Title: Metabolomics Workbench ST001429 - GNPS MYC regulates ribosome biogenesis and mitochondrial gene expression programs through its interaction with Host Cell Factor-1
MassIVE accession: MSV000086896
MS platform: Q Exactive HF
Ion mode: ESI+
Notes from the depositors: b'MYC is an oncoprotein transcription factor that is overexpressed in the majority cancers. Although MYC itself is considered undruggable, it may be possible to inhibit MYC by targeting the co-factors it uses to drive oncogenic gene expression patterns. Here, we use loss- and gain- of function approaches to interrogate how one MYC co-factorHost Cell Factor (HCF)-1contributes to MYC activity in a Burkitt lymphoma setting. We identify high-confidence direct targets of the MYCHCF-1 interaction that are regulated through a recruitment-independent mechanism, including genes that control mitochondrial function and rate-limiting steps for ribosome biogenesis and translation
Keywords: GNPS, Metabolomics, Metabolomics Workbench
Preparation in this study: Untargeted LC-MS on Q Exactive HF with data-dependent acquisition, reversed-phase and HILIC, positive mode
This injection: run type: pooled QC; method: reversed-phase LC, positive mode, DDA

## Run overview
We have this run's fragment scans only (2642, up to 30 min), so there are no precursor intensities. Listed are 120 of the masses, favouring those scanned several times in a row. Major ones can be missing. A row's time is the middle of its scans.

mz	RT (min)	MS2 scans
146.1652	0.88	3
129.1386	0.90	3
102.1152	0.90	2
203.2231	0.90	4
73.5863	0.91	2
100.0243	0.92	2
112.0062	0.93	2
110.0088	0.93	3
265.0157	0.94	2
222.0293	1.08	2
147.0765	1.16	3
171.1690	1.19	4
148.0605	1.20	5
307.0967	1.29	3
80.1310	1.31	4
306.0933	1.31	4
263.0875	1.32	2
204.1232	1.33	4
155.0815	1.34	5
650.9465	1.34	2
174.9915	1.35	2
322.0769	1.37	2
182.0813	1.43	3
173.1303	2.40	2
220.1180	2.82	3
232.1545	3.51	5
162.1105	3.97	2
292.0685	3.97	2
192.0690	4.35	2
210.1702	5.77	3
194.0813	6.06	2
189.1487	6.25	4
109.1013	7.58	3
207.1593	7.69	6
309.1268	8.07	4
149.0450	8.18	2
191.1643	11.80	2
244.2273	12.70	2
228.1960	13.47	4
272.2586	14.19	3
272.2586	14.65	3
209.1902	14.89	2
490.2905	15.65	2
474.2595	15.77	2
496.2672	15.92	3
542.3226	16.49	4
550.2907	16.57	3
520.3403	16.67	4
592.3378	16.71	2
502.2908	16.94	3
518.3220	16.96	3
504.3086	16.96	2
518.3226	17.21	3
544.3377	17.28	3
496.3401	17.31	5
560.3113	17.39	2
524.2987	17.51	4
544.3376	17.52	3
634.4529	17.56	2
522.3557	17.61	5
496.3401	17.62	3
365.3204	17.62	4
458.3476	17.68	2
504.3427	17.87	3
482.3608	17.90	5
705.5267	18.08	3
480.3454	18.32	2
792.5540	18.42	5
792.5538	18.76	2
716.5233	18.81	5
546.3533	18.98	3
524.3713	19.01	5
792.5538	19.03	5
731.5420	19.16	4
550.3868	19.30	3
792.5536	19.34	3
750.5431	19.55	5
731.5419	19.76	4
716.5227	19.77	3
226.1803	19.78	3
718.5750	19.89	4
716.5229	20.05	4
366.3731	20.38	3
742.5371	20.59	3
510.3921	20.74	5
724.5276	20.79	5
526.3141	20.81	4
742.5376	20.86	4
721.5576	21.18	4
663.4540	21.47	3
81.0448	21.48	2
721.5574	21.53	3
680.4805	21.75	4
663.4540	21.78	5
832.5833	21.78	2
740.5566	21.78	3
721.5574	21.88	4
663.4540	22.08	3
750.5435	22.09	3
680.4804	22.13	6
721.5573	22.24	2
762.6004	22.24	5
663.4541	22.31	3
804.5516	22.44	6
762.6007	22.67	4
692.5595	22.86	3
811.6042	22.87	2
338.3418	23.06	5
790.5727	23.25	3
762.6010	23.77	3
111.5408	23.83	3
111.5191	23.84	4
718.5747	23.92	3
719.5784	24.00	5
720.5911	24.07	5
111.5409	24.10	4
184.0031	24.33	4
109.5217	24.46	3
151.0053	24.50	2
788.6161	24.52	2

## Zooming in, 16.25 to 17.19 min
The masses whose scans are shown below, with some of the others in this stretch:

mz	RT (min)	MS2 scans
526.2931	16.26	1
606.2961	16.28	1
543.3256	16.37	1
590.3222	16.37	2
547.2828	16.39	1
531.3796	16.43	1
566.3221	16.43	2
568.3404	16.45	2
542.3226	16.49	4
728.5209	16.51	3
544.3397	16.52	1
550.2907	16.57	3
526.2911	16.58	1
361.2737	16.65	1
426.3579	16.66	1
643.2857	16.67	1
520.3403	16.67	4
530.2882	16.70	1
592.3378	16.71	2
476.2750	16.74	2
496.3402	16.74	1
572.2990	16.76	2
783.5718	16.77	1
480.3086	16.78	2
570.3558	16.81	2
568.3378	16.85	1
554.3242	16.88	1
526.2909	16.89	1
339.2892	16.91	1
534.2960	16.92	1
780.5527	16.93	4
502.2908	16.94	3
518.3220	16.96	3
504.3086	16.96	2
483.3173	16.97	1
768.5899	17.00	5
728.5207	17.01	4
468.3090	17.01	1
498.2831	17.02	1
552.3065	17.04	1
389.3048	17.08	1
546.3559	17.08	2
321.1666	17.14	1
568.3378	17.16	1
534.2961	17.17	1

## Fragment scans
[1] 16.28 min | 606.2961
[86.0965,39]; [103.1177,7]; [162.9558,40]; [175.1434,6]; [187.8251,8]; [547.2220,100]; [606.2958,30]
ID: Tentatively the lipid LPC 22:6 (C30H50NO7P, [M+K]+). Another ion of the same compound would help confirm this.
Peaks:
- 86.0965 C5H12N+
- 162.9558 C2H5KO4P+
- 547.2220 C27H41KO7P+ loss of C3H9N
- 606.2958 C30H50KNO7P+ precursor

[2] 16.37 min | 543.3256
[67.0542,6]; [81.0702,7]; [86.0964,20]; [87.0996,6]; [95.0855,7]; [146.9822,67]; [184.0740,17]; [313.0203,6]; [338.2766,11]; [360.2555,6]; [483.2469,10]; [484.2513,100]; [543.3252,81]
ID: Composition C26H50NNaO7P+; not identified further. What was isolated is the M+1 isotope of that ion.

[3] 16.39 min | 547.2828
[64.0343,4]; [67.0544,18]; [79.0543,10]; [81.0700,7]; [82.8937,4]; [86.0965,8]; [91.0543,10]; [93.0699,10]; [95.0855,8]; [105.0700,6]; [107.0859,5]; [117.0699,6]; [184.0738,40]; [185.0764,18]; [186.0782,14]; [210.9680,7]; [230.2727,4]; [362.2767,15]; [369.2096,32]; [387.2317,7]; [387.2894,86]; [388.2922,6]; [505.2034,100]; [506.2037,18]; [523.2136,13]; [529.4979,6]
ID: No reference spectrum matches. No confident formula. Fragments with one fitting formula: 117.0699 C9H9+, 107.0859 C8H11+, 105.0700 C8H9+, 95.0855 C7H11+, 93.0699 C7H9+, 91.0543 C7H7+, 86.0965 C5H12N+, 81.0700 C6H9+, 79.0543 C6H7+, 67.0544 C5H7+.

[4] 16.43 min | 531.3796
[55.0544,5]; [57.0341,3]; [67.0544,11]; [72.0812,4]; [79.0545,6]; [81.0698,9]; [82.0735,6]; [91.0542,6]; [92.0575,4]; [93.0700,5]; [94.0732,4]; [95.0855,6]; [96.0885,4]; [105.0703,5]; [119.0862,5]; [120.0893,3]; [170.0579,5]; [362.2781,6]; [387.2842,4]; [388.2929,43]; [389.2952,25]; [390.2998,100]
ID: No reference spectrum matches. Candidate ion formulas, none certain: C31H51N2O5+ 0.52. If C31H51N2O5+: peaks explained: 390.2998 C24H40NO3+, 119.0862 C9H11+, 105.0703 C8H9+, 95.0855 C7H11+, 93.0700 C7H9+, 91.0542 C7H7+, 81.0698 C6H9+, 79.0545 C6H7+, 72.0812 C4H10N+, 67.0544 C5H7+, 55.0544 C4H7+.

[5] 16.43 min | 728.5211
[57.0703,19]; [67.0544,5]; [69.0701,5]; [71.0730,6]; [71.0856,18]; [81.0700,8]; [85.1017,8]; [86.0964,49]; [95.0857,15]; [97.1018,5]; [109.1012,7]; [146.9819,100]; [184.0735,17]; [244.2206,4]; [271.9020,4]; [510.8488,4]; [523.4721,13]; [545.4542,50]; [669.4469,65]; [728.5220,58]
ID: Likely formula C38H76NO8P ([M+Na]+, ion C38H76NNaO8P+). Class: Glycerophospholipids.
Peaks:
- 57.0703 C4H9+
- 67.0544 C5H7+
- 69.0701 C5H9+
- 71.0856 C5H11+
- 81.0700 C6H9+
- 85.1017 C6H13+
- 86.0964 C5H12N+
- 95.0857 C7H11+
- 97.1018 C7H13+
- 109.1012 C8H13+
- 146.9819 C2H5NaO4P+
- 523.4721 C33H63O4+
- 545.4542 C33H62NaO4+ loss of C5H14NO4P
- 669.4469 C35H67NaO8P+ loss of C3H9N
- 728.5220 C38H76NNaO8P+ precursor

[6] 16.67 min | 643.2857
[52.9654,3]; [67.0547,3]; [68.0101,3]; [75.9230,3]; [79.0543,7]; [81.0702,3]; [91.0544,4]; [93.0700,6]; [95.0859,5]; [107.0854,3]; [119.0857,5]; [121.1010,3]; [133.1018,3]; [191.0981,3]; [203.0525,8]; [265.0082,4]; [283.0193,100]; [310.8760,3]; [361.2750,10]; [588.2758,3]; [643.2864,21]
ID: Probably LPI 20:4, C29H49O12P, as [M+Na]+.
Peaks:
- 79.0543 C6H7+
- 91.0544 C7H7+
- 93.0700 C7H9+
- 95.0859 C7H11+
- 119.0857 C9H11+
- 203.0525 C6H12NaO6+
- 283.0193 C6H13NaO9P+
- 361.2750 C23H37O3+
- 643.2864 C29H49NaO12P+ precursor

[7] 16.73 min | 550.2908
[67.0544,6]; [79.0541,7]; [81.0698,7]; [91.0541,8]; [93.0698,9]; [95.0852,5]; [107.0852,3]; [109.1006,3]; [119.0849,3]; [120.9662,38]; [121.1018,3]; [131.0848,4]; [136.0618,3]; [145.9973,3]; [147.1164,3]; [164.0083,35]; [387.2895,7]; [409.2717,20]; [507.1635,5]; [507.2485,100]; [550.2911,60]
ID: Probably LPE 22:5, C27H46NO7P, as [M+Na]+.
Peaks:
- 67.0544 C5H7+
- 79.0541 C6H7+
- 81.0698 C6H9+
- 91.0541 C7H7+
- 93.0698 C7H9+
- 95.0852 C7H11+
- 164.0083 C2H8NNaO4P+
- 387.2895 C25H39O3+ loss of C2H7NNaO4P
- 409.2717 C25H38NaO3+ loss of C2H8NO4P
- 507.2485 C25H41NaO7P+ loss of C2H5N
- 550.2911 C27H46NNaO7P+ precursor

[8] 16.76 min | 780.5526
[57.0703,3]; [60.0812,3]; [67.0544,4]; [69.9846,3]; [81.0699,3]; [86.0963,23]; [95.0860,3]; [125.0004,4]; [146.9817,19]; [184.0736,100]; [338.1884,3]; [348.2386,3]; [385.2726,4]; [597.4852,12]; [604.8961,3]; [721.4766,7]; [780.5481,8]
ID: Probably PC 36:5, C44H78NO8P, as [M+H]+.
Peaks:
- 86.0963 C5H12N+
- 125.0004 C2H6O4P+
- 184.0736 C5H15NO4P+
- 597.4852 C32H70O7P+ loss of C12H9NO
- 780.5481 C44H79NO8P+ precursor

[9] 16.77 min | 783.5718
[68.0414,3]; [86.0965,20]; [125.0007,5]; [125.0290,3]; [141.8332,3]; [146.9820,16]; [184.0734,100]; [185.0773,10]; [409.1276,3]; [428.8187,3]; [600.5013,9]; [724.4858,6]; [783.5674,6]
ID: Tentative composition C42H82NNaO8P+. Class: Glycerophospholipids. What was isolated is the M+1 isotope of that ion.

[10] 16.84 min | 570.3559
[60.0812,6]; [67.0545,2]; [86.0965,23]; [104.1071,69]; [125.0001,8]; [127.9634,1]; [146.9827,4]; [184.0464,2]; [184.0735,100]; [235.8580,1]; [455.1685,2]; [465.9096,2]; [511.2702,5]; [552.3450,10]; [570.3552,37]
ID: Composition C30H53NO7P+; not identified further. Class: Glycerophospholipids.
Peaks:
- 60.0812 C3H10N+
- 86.0965 C5H12N+
- 104.1071 C5H14NO+
- 125.0001 C2H6O4P+
- 184.0735 C5H15NO4P+
- 552.3450 C30H51NO6P+ loss of H2O
- 570.3552 C30H53NO7P+ precursor

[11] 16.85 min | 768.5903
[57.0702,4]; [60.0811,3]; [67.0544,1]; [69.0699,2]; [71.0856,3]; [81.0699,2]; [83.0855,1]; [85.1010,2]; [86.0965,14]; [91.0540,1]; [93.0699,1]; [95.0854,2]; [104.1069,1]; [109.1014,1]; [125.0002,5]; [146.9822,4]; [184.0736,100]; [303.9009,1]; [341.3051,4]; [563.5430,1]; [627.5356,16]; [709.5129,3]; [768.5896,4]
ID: Tentative composition C44H83NO7P+. Class: Glycerophospholipids.
Peaks:
- 86.0965 C5H12N+
- 125.0002 C2H6O4P+
- 184.0736 C5H15NO4P+
- 627.5356 C41H71O4+
- 768.5896 C44H83NO7P+ precursor

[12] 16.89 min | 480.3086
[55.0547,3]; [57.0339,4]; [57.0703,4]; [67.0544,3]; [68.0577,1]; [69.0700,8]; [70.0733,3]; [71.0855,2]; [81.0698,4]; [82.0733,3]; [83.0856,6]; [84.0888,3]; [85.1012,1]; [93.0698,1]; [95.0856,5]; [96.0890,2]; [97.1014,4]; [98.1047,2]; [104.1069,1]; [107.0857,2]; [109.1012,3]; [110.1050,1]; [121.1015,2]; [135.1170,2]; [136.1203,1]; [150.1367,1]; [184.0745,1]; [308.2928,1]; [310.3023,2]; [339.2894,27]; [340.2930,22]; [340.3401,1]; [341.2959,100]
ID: Composition C23H47NO7P+; not identified further.

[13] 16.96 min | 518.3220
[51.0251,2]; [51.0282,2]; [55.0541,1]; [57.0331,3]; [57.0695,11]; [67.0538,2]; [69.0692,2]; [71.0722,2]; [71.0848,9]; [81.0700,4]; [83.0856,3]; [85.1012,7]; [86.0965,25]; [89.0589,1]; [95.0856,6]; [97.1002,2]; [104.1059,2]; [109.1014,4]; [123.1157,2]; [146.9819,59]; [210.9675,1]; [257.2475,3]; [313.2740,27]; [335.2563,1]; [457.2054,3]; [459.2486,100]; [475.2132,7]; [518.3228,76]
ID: Probably LPC 16:0, C24H50NO7P, as [M+Na]+.
Peaks:
- 57.0695 C4H9+
- 71.0848 C5H11+
- 81.0700 C6H9+
- 85.1012 C6H13+
- 86.0965 C5H12N+
- 95.0856 C7H11+
- 109.1014 C8H13+
- 146.9819 C2H5NaO4P+
- 313.2740 C19H37O3+
- 459.2486 C21H41NaO7P+ loss of C3H9N
- 518.3228 C24H50NNaO7P+ precursor

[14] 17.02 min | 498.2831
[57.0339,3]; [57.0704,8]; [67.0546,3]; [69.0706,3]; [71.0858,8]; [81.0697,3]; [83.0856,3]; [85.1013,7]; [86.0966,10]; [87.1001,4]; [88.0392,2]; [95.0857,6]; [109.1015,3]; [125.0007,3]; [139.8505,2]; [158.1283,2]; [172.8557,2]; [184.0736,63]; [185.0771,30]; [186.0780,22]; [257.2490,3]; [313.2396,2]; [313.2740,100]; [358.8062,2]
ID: Tentatively the lipid LPS 16:0 (C22H44NO9P, [M+H]+).
Peaks:
- 57.0704 C4H9+
- 71.0858 C5H11+
- 85.1013 C6H13+
- 86.0966 C5H12N+
- 95.0857 C7H11+
- 184.0736 C5H15NO4P+
- 313.2740 C19H37O3+ loss of C3H8NO6P

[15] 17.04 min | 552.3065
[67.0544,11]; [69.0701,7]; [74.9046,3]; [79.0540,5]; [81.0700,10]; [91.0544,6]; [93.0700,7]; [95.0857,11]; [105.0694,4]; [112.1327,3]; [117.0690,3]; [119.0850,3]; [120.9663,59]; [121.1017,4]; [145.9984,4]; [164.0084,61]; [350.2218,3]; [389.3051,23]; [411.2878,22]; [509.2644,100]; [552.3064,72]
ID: Likely formula C27H48NO7P ([M+Na]+, ion C27H48NNaO7P+). Class: Glycerophospholipids.
Peaks:
- 67.0544 C5H7+
- 69.0701 C5H9+
- 79.0540 C6H7+
- 81.0700 C6H9+
- 91.0544 C7H7+
- 93.0700 C7H9+
- 95.0857 C7H11+
- 121.1017 C9H13+
- 164.0084 C2H8NNaO4P+
- 389.3051 C25H41O3+ loss of C2H7NNaO4P
- 509.2644 C25H43NaO7P+ loss of C2H5N
- 552.3064 C27H48NNaO7P+ precursor

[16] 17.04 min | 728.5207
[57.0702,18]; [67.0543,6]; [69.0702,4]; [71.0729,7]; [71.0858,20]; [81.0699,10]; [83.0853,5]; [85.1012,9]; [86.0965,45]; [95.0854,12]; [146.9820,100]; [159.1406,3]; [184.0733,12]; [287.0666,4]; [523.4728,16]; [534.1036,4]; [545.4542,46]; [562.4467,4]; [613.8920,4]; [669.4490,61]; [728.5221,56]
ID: Likely formula C38H76NO8P ([M+Na]+, ion C38H76NNaO8P+). Class: Glycerophospholipids.
Peaks:
- 57.0702 C4H9+
- 67.0543 C5H7+
- 71.0858 C5H11+
- 81.0699 C6H9+
- 83.0853 C6H11+
- 85.1012 C6H13+
- 86.0965 C5H12N+
- 95.0854 C7H11+
- 146.9820 C2H5NaO4P+
- 523.4728 C33H63O4+
- 545.4542 C33H62NaO4+ loss of C5H14NO4P
- 669.4490 C35H67NaO8P+ loss of C3H9N
- 728.5221 C38H76NNaO8P+ precursor

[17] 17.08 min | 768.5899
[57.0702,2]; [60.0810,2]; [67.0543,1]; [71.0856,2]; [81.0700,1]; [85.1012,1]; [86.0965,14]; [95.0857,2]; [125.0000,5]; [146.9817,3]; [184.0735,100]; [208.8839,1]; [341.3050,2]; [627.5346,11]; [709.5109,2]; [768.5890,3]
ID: Tentative composition C44H83NO7P+. Class: Glycerophospholipids.
Peaks:
- 86.0965 C5H12N+
- 125.0000 C2H6O4P+
- 184.0735 C5H15NO4P+
- 627.5346 C41H71O4+
- 768.5890 C44H83NO7P+ precursor

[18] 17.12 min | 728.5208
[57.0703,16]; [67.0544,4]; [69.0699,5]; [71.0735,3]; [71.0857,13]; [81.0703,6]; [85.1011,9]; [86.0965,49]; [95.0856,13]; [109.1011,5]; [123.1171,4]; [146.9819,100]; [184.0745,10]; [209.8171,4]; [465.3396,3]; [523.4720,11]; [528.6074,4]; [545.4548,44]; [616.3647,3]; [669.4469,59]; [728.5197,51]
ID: Likely formula C38H76NO8P ([M+Na]+, ion C38H76NNaO8P+). Class: Glycerophospholipids.
Peaks:
- 57.0703 C4H9+
- 69.0699 C5H9+
- 71.0857 C5H11+
- 81.0703 C6H9+
- 85.1011 C6H13+
- 86.0965 C5H12N+
- 95.0856 C7H11+
- 109.1011 C8H13+
- 146.9819 C2H5NaO4P+
- 523.4720 C33H63O4+
- 545.4548 C33H62NaO4+ loss of C5H14NO4P
- 669.4469 C35H67NaO8P+ loss of C3H9N
- 728.5197 C38H76NNaO8P+ precursor

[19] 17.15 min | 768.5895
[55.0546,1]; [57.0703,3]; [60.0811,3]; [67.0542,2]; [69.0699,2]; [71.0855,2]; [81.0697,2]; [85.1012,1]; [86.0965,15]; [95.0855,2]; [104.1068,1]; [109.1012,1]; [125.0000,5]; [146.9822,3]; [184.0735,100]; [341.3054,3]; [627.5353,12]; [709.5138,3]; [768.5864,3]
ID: Tentative composition C44H83NO7P+. Class: Glycerophospholipids.
Peaks:
- 86.0965 C5H12N+
- 125.0000 C2H6O4P+
- 184.0735 C5H15NO4P+
- 627.5353 C41H71O4+
- 768.5864 C44H83NO7P+ precursor

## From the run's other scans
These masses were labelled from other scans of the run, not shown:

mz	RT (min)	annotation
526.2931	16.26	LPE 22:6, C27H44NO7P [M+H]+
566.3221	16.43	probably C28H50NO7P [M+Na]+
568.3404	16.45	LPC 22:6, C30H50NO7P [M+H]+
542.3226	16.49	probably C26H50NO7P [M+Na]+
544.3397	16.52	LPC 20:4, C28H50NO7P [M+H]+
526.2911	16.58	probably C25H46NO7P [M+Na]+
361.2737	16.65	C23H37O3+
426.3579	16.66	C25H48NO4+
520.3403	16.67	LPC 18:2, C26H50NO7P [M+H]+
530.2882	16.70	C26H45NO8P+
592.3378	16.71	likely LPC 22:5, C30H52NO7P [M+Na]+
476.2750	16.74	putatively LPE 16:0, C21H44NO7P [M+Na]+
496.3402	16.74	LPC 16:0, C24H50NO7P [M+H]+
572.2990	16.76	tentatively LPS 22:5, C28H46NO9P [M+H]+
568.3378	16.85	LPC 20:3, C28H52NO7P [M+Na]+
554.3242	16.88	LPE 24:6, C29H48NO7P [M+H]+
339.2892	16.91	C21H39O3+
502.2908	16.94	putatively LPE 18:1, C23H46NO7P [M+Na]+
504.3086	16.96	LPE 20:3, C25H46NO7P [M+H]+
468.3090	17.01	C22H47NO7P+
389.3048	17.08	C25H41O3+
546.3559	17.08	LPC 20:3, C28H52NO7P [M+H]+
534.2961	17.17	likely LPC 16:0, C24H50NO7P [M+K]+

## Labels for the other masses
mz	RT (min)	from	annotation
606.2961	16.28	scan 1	tentatively LPC 22:6, C30H50NO7P [M+K]+
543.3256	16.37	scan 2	perhaps an isotope peak of C26H50NNaO7P+
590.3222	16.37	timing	probably [M+Na]+ of the molecule that gives 568.3404 (LPC 22:6)
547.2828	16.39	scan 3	unlabelled
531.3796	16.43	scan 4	unlabelled
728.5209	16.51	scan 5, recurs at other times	probably C38H76NO8P [M+Na]+ (perhaps background, or a peak's tail)
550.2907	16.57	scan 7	likely LPE 22:5, C27H46NO7P [M+Na]+
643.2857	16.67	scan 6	likely LPI 20:4, C29H49O12P [M+Na]+
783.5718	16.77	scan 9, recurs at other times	perhaps an isotope peak of C42H82NNaO8P+ (perhaps background, or a peak's tail)
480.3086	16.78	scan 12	probably C23H47NO7P+
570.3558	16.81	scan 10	C30H53NO7P+
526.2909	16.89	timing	probably [M+Na]+ of the molecule that gives 504.3086 (LPE 20:3)
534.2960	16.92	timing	probably [M+K]+ of the molecule that gives 518.3220 (likely LPC 16:0)
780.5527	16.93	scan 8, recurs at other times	likely PC 36:5, C44H78NO8P [M+H]+ (perhaps background, or a peak's tail)
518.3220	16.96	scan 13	likely LPC 16:0, C24H50NO7P [M+Na]+
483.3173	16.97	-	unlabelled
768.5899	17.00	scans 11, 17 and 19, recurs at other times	tentatively C44H83NO7P+ (perhaps background, or a peak's tail)
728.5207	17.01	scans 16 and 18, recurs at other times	probably C38H76NO8P [M+Na]+ (perhaps background, or a peak's tail)
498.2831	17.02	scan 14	tentatively LPS 16:0, C22H44NO9P [M+H]+
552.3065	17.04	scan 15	probably C27H48NO7P [M+Na]+
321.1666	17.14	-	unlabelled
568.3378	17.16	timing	probably [M+Na]+ of the molecule that gives 546.3559 (LPC 20:3)

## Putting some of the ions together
- At 16.45 min, 2 masses probably come from one molecule, LPC 22:6 (C30H50NO7P): 568.3404 [M+H]+ and 590.3222 [M+Na]+.
- At 16.96 min, 2 masses probably come from one molecule, likely LPC 16:0 (C24H50NO7P): 518.3220 [M+Na]+ and 534.2960 [M+K]+.
- At 16.96 min, 2 masses probably come from one molecule, LPE 20:3 (C25H46NO7P): 504.3086 [M+H]+ and 526.2909 [M+Na]+.
- At 17.08 min, 2 masses probably come from one molecule, LPC 20:3 (C28H52NO7P): 546.3559 [M+H]+ and 568.3378 [M+Na]+.